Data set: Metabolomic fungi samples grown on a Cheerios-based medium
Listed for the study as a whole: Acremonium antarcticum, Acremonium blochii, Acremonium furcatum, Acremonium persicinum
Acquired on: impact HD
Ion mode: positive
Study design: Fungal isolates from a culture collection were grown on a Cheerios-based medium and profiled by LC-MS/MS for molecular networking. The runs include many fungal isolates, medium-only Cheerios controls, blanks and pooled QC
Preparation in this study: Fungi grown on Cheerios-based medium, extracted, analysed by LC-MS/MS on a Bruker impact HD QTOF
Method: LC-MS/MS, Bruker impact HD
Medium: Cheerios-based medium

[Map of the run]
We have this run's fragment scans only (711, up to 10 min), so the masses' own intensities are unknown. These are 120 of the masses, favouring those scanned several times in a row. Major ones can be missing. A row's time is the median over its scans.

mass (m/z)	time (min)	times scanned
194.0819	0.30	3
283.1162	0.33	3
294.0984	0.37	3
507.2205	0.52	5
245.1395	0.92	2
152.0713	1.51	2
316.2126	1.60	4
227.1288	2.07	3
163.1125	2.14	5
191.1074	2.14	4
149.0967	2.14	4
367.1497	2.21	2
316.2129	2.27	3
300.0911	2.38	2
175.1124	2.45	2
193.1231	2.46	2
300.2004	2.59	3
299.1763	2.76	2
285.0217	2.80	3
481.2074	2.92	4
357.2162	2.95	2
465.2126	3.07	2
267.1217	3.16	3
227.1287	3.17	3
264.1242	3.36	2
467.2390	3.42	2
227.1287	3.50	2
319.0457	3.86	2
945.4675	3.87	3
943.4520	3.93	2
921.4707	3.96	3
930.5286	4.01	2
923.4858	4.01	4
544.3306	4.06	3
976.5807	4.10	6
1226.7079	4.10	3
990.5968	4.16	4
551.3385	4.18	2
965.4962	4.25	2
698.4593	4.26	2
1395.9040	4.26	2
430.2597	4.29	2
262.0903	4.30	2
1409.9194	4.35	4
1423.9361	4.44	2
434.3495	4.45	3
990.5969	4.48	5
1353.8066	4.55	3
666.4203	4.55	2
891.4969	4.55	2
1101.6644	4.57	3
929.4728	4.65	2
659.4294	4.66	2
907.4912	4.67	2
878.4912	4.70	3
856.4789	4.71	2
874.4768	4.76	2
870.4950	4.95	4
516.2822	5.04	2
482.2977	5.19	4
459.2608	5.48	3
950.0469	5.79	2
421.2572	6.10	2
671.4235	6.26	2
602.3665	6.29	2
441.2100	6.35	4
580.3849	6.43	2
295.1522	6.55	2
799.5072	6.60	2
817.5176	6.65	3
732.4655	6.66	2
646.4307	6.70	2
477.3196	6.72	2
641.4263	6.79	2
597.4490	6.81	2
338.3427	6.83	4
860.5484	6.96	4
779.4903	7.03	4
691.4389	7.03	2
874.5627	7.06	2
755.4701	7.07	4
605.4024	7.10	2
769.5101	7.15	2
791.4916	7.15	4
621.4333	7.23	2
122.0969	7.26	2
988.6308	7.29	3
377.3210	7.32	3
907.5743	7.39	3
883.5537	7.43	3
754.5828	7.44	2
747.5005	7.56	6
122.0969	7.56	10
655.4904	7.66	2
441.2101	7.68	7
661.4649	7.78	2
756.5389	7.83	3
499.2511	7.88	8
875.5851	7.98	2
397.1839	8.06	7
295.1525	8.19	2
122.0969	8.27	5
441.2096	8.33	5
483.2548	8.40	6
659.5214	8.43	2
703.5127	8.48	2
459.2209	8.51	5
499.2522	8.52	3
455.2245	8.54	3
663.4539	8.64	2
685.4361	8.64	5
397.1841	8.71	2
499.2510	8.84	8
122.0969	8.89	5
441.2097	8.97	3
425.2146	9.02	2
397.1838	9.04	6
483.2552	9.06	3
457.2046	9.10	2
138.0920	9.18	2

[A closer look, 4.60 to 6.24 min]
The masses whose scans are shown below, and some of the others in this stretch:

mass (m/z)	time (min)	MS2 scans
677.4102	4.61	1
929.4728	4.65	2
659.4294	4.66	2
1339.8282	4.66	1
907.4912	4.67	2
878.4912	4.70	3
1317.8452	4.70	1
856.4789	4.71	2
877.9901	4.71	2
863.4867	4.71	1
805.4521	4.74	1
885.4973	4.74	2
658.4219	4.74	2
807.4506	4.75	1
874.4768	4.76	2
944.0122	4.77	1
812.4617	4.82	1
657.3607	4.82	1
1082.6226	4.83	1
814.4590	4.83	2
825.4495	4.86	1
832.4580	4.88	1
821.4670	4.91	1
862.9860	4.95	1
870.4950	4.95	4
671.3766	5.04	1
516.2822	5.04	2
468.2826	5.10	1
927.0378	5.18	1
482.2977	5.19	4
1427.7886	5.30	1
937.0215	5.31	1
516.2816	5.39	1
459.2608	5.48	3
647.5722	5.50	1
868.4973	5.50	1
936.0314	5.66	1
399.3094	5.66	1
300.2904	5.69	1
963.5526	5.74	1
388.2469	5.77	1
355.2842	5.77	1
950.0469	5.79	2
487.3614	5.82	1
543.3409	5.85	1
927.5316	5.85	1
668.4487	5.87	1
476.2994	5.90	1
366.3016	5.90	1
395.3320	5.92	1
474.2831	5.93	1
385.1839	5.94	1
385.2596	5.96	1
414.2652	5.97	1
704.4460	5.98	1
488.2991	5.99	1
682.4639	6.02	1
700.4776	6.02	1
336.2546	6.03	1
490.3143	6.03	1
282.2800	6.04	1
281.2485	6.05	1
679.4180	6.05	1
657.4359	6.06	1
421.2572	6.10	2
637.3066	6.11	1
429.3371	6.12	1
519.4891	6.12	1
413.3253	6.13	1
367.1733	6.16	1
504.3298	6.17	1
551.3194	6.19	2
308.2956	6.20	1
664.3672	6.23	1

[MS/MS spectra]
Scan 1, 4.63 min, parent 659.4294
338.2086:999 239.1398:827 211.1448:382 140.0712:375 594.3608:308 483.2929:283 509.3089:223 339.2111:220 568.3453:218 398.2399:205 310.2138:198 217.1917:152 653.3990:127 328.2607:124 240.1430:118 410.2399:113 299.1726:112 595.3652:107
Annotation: By mass alone: 140.0712 C7H10NO2+. No confident formula. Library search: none.

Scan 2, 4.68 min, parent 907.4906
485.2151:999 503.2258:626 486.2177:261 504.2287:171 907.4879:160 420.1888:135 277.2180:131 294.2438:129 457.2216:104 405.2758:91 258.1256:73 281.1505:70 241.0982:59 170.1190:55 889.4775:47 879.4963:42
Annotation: [M+H]+ of C46H66N8O11; a weak lead is Aselacin C, CCCCCC=CC=CC(=O)CCCCCCCC(=O)NC(CCC(N)=O)C(=O)NC1C(=O)NCCC(=O)NC(Cc2c[nH]c3ccccc23)C(=O)NC(CO)C(=O)NCC(=O)OC1C or something close to it. Estimated probability 0.52. Likely class: Peptidomimetics.
Fragment ions: 170.1190: C9H16NO2+; 241.0982: C14H13N2O2+; 258.1256: C14H16N3O2+; 277.2180: C18H29O2+; 281.1505: C14H21N2O4+; 294.2438: C18H32NO2+; 907.4879: C46H67N8O11+ (precursor)

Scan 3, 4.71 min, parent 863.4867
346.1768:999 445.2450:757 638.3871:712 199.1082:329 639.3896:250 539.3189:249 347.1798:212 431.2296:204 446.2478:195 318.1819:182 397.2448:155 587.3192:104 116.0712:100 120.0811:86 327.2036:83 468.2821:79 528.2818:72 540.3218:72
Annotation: By mass alone: 120.0811 C8H10N+, 116.0712 C5H10NO2+. No confident formula. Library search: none.

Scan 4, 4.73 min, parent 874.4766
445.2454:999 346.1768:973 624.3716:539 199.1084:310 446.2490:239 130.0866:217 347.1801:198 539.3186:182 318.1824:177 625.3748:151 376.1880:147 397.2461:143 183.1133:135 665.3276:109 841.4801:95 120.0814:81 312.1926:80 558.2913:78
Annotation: Best ion formula, uncertain: C50H68NO12+. This ion alone may not settle the call.

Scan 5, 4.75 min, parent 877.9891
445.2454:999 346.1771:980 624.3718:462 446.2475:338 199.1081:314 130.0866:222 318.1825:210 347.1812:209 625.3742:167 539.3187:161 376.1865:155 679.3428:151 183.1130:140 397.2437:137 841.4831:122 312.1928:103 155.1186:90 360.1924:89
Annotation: By mass alone: 155.1186 C8H15N2O+. No confident formula. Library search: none.

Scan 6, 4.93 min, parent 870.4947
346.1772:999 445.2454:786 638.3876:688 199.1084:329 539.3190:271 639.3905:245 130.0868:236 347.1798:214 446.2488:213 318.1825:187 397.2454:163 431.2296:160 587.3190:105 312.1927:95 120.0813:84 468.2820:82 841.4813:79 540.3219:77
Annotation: By mass alone: 130.0868 C6H12NO2+, 120.0813 C8H10N+. No confident formula. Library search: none.

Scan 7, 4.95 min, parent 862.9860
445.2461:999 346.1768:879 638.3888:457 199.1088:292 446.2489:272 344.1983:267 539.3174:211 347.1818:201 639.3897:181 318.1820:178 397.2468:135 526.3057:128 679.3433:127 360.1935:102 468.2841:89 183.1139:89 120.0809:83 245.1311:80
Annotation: By mass alone: 120.0809 C8H10N+. No confident formula. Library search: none.

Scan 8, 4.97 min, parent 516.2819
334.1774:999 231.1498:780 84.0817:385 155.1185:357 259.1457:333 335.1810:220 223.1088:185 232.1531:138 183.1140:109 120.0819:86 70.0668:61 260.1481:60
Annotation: Ion C26H38N5O6+, likely [M+H]+ of C26H37N5O6; structure open. Estimated probability 0.90.
Fragment ions: 84.0817: C5H10N+; 120.0819: C8H10N+; 155.1185: C8H15N2O+; 183.1140: C9H15N2O2+; 223.1088: C11H15N2O3+; 231.1498: C14H19N2O+; 259.1457: C15H19N2O2+; 334.1774: C17H24N3O4+

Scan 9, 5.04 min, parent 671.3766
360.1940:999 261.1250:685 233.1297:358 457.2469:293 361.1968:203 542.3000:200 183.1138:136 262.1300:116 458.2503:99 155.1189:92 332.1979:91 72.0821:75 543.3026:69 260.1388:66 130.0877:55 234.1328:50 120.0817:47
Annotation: Ion C34H51N6O8+, likely [M+H]+ of C34H50N6O8; structure open. Estimated probability 0.96. Likely class: Carboxylic acids and derivatives.
Fragment ions: 72.0821: C4H10N+; 120.0817: C8H10N+; 130.0877: C6H12NO2+; 155.1189: C8H15N2O+; 183.1138: C9H15N2O2+; 233.1297: C13H17N2O2+; 261.1250: C14H17N2O3+; 332.1979: C18H26N3O3+; 360.1940: C19H26N3O4+; 457.2469: C24H33N4O5+; 542.3000: C28H40N5O6+

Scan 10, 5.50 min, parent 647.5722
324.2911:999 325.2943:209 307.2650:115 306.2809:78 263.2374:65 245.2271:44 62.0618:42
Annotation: Best ion formula, uncertain: C40H75N2O4+. Estimated probability 0.62.
Fragment ions: 245.2271: C18H29+; 263.2374: C18H31O+; 306.2809: C20H36NO+; 307.2650: C20H35O2+; 324.2911: C20H38NO2+

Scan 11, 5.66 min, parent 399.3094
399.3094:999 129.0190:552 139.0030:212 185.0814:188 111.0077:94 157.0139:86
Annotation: Best ion formula, uncertain: C21H44NaO5+. This ion alone may not settle the call.

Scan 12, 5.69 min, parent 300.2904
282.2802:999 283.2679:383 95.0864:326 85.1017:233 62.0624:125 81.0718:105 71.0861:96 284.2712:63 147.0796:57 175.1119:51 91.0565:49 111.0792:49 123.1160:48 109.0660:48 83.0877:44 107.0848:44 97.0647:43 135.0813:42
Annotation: [M+H]+ of C18H37NO2; probably Palmitoylethanolamide, CCCCCCCCCCCCCCCC(=O)NCCO or a near isomer. Estimated probability 0.70. Likely class: Organonitrogen compounds.
Fragment ions: 71.0861: C5H11+; 85.1017: C6H13+; 95.0864: C7H11+; 97.0647: C6H9O+; 109.0660: C7H9O+; 282.2802: C18H36NO+ (loss of H2O)

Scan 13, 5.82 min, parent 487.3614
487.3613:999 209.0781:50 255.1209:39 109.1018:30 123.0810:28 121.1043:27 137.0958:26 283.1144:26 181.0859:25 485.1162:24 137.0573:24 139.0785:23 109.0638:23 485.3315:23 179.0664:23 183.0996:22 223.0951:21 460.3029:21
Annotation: By mass alone: 123.0810 C8H11O+, 109.1018 C8H13+. No confident formula. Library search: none.

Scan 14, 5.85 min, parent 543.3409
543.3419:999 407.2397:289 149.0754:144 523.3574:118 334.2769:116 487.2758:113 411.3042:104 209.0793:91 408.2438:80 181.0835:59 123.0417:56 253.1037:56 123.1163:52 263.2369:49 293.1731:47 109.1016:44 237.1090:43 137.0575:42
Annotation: By mass alone: 109.1016 C8H13+. No confident formula. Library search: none.

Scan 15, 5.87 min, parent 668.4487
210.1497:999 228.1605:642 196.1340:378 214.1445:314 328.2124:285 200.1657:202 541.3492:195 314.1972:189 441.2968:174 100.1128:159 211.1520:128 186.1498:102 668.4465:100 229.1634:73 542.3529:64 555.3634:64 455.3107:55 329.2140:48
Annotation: [M+H]+ of C35H61N3O9; a weak lead is CCC(C)C1C(=O)OC(C(C)C)C(=O)N(C)C(CC(C)C)C(=O)OC(C(C)C)C(=O)N(C)C(C(C)C)C(=O)OC(C(C)C)C(=O)N1C or something close to it. Estimated probability 0.52. Likely class: Peptidomimetics.
Fragment ions: 100.1128: C6H14N+; 186.1498: C10H20NO2+; 196.1340: C11H18NO2+; 200.1657: C11H22NO2+; 210.1497: C12H20NO2+; 214.1445: C11H20NO3+; 228.1605: C12H22NO3+; 314.1972: C16H28NO5+; 328.2124: C17H30NO5+; 441.2968: C23H41N2O6+; 541.3492: C28H49N2O8+; 668.4465: C35H62N3O9+ (precursor)

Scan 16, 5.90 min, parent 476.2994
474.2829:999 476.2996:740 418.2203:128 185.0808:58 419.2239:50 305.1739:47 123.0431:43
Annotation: Best ion formula, uncertain: C25H43NNaO6+. A better scan would help confirm this.

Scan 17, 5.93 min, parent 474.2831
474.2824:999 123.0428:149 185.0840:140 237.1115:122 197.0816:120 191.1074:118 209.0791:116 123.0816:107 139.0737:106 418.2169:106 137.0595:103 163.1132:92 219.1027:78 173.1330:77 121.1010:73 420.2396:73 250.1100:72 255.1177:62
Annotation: By mass alone: 173.1330 C13H17+, 163.1132 C11H15O+, 123.0816 C8H11O+, 121.1010 C9H13+. No confident formula. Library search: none.

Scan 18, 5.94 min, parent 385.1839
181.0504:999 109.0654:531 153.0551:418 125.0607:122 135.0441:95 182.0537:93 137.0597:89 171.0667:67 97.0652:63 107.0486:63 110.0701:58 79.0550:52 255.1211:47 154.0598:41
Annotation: By mass alone: 125.0607 C7H9O2+, 109.0654 C7H9O+, 97.0652 C6H9O+, 79.0550 C6H7+. No confident formula. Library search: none.

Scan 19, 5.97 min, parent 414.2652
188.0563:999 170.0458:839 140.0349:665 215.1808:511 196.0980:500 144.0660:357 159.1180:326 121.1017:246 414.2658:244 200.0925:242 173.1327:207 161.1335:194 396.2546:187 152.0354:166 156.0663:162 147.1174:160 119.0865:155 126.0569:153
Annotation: Ion C25H36NO4+, likely [M+H]+ of C25H35NO4; structure open. Estimated probability 0.99.
Fragment ions: 119.0865: C9H11+; 121.1017: C9H13+; 140.0349: C6H6NO3+; 144.0660: C6H10NO3+; 147.1174: C11H15+; 152.0354: C7H6NO3+; 156.0663: C7H10NO3+; 159.1180: C12H15+; 161.1335: C12H17+; 170.0458: C7H8NO4+; 173.1327: C13H17+; 196.0980: C10H14NO3+; 200.0925: C9H14NO4+; 215.1808: C16H23+; 396.2546: C25H34NO3+ (loss of H2O); 414.2658: C25H36NO4+ (precursor)
Structure candidates for C25H35NO4 [M+H]+, most likely first: Phomasetin, CC=CC=CC1C(C)=CC2CC(C)CCC2C1(C)C(O)=C1C(=O)C(CO)N(C)C1=O, p=48%; Coniosetin, CC=CC=CC1C(C)=CC2CC(C)CCC2C1(C)C(O)=C1C(=O)C(C(C)O)N=C1O, p=16%; other, p=36%

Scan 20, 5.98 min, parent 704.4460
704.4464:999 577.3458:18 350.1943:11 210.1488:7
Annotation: Best ion formula, uncertain: C36H63N3NaO9+. A better scan would help confirm this.

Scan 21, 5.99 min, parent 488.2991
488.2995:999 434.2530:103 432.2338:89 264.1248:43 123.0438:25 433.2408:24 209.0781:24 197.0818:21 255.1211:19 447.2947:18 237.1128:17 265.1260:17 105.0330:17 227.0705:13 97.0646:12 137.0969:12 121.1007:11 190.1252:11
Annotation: Best ion formula, uncertain: C26H43NNaO6+. Estimated probability 0.55.
Fragment ions: 97.0646: C6H9O+; 137.0969: C9H13O+; 197.0818: C10H13O4+; 227.0705: C14H11O3+; 237.1128: C13H17O4+; 255.1211: C11H20NaO5+; 264.1248: C14H18NO4+; 434.2530: C22H37NNaO6+ (loss of C4H6); 488.2995: C26H43NNaO6+ (precursor)

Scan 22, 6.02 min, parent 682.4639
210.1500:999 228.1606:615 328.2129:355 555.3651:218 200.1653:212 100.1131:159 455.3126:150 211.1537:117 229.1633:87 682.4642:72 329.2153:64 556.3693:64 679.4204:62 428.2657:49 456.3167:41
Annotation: [M+H]+, C36H63N3O9, CN1C(=O)C(C(C)C)OC(=O)C(C(C)CC)N(C)C(=O)C(C(C)C)OC(=O)C(C(C)CC)N(C)C(=O)C(C(C)C)OC(=O)C1C(C)CC, Enniatin A [level 2] A positional isomer or stereoisomer could give the same spectrum. Class: Peptidomimetics.
Fragment ions: 100.1131: C6H14N+; 200.1653: C11H22NO2+; 210.1500: C12H20NO2+; 228.1606: C12H22NO3+; 328.2129: C17H30NO5+; 428.2657: C22H38NO7+; 455.3126: C24H43N2O6+; 555.3651: C29H51N2O8+; 682.4642: C36H64N3O9+ (precursor)

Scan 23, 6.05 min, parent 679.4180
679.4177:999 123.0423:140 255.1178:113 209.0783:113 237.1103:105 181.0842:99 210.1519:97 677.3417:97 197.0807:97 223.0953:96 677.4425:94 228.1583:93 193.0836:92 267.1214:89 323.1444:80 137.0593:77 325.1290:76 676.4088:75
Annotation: Best ion formula, uncertain: C39H60NaO8+. This ion alone may not settle the call. Estimated probability 0.65.
Fragment ions: 181.0842: C8H14NaO3+; 193.0836: C9H14NaO3+; 223.0953: C10H16NaO4+; 237.1103: C11H18NaO4+; 255.1178: C20H15+; 267.1214: C12H20NaO5+; 323.1444: C24H19O+; 325.1290: C16H21O7+; 679.4177: C39H60NaO8+ (precursor)

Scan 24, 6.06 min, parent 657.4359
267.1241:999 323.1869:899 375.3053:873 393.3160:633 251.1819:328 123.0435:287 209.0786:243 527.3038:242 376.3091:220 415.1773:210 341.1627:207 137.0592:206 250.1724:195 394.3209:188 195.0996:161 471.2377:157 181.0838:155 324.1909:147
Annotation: Ion C39H61O8+, likely [M+H]+ of C39H60O8; structure open. A better scan would help confirm this. Estimated probability 0.71.
Fragment ions: 250.1724: C19H22+•; 251.1819: C19H23+; 267.1241: C14H19O5+; 323.1869: C18H27O5+; 341.1627: C17H25O7+; 375.3053: C28H39+; 393.3160: C28H41O+; 415.1773: C23H27O7+; 527.3038: C31H43O7+
Structure candidates for C39H60O8 [M+H]+, most likely first: CC(C)(C)c1cc(CCC(=O)OCC(CO)(CO)COC(=O)CCc2cc(C(C)(C)C)c(O)c(C(C)(C)C)c2)cc(C(C)(C)C)c1O, p=28%; CC(C)(C)c1cc(CCC(=O)OCC(C)(COC(=O)CCc2cc(C(C)(C)C)c(O)c(C(C)(C)C)c2)C(O)O)cc(C(C)(C)C)c1O, p=4%; other, p=68%

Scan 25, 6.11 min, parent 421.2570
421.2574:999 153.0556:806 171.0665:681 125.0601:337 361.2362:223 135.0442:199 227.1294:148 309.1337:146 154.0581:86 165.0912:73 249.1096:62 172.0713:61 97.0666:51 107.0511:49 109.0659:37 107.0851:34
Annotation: Best ion formula, uncertain: C22H38NaO6+. Estimated probability 0.66.
Fragment ions: 107.0851: C8H11+; 109.0659: C7H9O+; 125.0601: C7H9O2+; 135.0442: C8H7O2+; 153.0556: C8H9O3+; 165.0912: C10H13O2+; 171.0665: C8H11O4+; 227.1294: C12H19O4+; 309.1337: C14H22NaO6+; 361.2362: C20H34NaO4+ (loss of C2H4O2); 421.2574: C22H38NaO6+ (precursor)

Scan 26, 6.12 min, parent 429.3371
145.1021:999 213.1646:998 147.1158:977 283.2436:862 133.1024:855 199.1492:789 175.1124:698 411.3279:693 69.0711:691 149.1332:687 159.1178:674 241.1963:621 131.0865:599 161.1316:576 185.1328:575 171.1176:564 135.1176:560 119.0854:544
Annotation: Ion C28H45O3+, likely [M+H]+ of C28H44O3; structure open. Estimated probability 0.74. Likely class: Steroids and steroid derivatives.
Fragment ions: 69.0711: C5H9+; 119.0854: C9H11+; 131.0865: C10H11+; 133.1024: C10H13+; 135.1176: C10H15+; 145.1021: C11H13+; 149.1332: C11H17+; 159.1178: C12H15+; 171.1176: C13H15+; 175.1124: C12H15O+; 185.1328: C14H17+; 199.1492: C15H19+; 213.1646: C16H21+; 241.1963: C18H25+; 283.2436: C21H31+; 411.3279: C28H43O2+ (loss of H2O)

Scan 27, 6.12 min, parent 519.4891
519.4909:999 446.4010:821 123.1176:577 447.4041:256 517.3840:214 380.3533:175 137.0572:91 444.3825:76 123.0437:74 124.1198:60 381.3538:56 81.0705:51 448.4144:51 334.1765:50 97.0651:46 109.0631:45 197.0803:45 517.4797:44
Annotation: Ion C33H63N2O2+, likely [M+H]+ of C33H62N2O2; structure open. A better scan would help confirm this. Estimated probability 0.73.
Fragment ions: 81.0705: C6H9+; 97.0651: C6H9O+; 123.1176: C9H15+; 380.3533: C24H46NO2+; 446.4010: C29H52NO2+ (loss of C4H11N); 519.4909: C33H63N2O2+ (precursor)
Structure candidates for C33H62N2O2 [M+H]+, most likely first: CCCCCCCCCCCCCCCCCCCCC1CC(=O)N(C2CC(C)(C)NC(C)(C)C2)C1=O (in silico), p=13%; other, p=87%

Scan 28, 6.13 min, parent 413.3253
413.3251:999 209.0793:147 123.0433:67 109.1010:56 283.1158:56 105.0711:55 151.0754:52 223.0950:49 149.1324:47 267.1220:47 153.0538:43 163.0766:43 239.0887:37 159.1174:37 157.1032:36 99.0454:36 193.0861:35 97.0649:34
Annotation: By mass alone: 159.1174 C12H15+, 149.1324 C11H17+, 109.1010 C8H13+, 105.0711 C8H9+. No confident formula. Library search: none.

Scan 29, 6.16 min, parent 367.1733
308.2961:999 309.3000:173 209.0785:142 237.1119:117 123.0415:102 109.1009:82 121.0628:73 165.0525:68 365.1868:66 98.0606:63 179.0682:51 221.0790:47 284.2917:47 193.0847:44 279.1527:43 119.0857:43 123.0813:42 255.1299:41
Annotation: Best ion formula, uncertain: C19H23N6S+. A better scan would help confirm this. Much of the strong signal is not assigned to this ion.

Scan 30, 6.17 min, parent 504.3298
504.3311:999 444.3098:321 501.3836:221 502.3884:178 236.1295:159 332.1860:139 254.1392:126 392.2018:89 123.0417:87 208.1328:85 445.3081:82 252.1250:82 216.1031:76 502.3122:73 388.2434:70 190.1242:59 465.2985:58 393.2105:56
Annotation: Best ion formula, uncertain: C27H47NNaO6+. Estimated probability 0.54.
Fragment ions: 190.1242: C12H16NO+; 208.1328: C10H19NNaO2+; 216.1031: C13H14NO2+; 236.1295: C13H18NO3+; 252.1250: C13H18NO4+; 254.1392: C13H20NO4+; 332.1860: C17H27NNaO4+; 444.3098: C25H43NNaO4+ (loss of C2H4O2); 504.3311: C27H47NNaO6+ (precursor)

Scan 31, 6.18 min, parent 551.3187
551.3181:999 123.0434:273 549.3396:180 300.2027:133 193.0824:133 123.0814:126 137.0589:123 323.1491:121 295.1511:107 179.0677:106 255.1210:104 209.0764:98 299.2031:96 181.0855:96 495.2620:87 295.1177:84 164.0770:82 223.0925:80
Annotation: By mass alone: 123.0814 C8H11O+. No confident formula. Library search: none.

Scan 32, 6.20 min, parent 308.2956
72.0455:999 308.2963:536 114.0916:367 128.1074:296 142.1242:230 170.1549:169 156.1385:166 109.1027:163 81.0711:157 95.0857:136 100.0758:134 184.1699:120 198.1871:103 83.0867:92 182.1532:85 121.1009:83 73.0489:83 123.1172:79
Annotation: Tentatively the lipid FA 18:2 amide of dimethylamine (C20H37NO, [M+H]+). Estimated probability 0.59.
Fragment ions: 72.0455: C3H6NO+; 81.0711: C6H9+; 83.0867: C6H11+; 95.0857: C7H11+; 100.0758: C5H10NO+; 109.1027: C8H13+; 114.0916: C6H12NO+; 121.1009: C9H13+; 123.1172: C9H15+; 128.1074: C7H14NO+; 142.1242: C8H16NO+; 156.1385: C9H18NO+; 170.1549: C10H20NO+; 184.1699: C11H22NO+; 198.1871: C12H24NO+; 308.2963: C20H38NO+ (precursor)

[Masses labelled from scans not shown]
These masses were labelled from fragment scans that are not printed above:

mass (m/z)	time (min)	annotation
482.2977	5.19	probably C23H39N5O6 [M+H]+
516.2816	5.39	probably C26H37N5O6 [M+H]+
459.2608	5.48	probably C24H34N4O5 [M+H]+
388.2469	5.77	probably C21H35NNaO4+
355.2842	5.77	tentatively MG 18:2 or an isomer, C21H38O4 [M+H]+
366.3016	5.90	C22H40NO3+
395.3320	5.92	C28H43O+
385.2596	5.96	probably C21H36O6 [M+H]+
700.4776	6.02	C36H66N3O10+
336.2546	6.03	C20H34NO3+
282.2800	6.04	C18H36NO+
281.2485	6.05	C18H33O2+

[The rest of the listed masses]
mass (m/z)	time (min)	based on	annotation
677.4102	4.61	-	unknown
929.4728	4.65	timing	probably [M+Na]+ of the molecule that gives 907.4912 (tentatively Aselacin C or an isomer)
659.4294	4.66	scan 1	unknown
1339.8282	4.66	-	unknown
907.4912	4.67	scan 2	tentatively Aselacin C or an isomer, C46H66N8O11 [M+H]+
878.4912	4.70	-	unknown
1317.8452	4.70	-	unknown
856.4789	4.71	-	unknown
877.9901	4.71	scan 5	unknown
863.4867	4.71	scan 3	unknown
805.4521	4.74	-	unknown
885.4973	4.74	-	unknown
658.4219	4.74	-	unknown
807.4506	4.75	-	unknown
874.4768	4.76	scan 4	tentatively C50H68NO12+
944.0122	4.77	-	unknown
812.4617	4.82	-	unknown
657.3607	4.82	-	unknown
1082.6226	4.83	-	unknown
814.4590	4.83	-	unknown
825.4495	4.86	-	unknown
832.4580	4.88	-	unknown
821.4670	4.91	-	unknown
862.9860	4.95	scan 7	unknown
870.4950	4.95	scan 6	unknown
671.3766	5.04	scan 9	probably C34H50N6O8 [M+H]+
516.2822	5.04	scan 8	probably C26H37N5O6 [M+H]+
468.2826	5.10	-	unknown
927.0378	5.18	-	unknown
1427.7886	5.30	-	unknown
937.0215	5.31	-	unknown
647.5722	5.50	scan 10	tentatively C40H75N2O4+
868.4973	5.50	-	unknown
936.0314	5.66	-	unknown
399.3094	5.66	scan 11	tentatively C21H44NaO5+
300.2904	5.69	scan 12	likely Palmitoylethanolamide or an isomer, C18H37NO2 [M+H]+
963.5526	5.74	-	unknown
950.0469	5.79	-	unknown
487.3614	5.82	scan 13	unknown
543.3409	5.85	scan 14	unknown
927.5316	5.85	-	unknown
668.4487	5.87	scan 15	tentatively CCC(C)C1C(=O)OC(C(C)C)C(=O)N(C)C(CC(C)C)C(=O)OC(C(C)C)C(=O)N(C)C(C(C)C)C(=O)OC(C(C)C)C(=O)N1C or an isomer, C35H61N3O9 [M+H]+
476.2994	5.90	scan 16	tentatively C25H43NNaO6+
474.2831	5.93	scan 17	unknown
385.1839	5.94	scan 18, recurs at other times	unknown (perhaps background, or a peak's tail)
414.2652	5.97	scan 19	probably C25H35NO4 [M+H]+
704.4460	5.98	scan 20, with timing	probably [M+Na]+ of the molecule that gives 682.4639 (putatively Enniatin A or an isomer)
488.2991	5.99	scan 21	tentatively C26H43NNaO6+
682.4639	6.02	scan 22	putatively Enniatin A or an isomer, C36H63N3O9 [M+H]+
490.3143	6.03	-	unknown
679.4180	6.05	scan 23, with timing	probably [M+Na]+ of the molecule that gives 657.4359 (C39H60O8)
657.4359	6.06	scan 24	probably C39H60O8 [M+H]+
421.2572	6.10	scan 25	tentatively C22H38NaO6+
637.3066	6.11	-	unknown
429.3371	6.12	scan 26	probably C28H44O3 [M+H]+
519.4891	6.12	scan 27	probably C33H62N2O2 [M+H]+
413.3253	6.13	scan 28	unknown
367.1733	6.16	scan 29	tentatively C19H23N6S+ (the spectrum may be mixed)
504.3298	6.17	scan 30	tentatively C27H47NNaO6+
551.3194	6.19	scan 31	unknown
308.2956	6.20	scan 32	tentatively FA 18:2 amide of dimethylamine, C20H37NO [M+H]+
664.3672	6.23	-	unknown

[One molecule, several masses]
- At 4.67 min, 2 masses probably come from one molecule, tentatively Aselacin C or an isomer (C46H66N8O11): 907.4912 [M+H]+ and 929.4728 [M+Na]+.
- At 6.02 min, 2 masses probably come from one molecule, putatively Enniatin A or an isomer (C36H63N3O9): 682.4639 [M+H]+ and 704.4460 [M+Na]+.
- At 6.06 min, 2 masses probably come from one molecule, C39H60O8: 657.4359 [M+H]+ and 679.4180 [M+Na]+.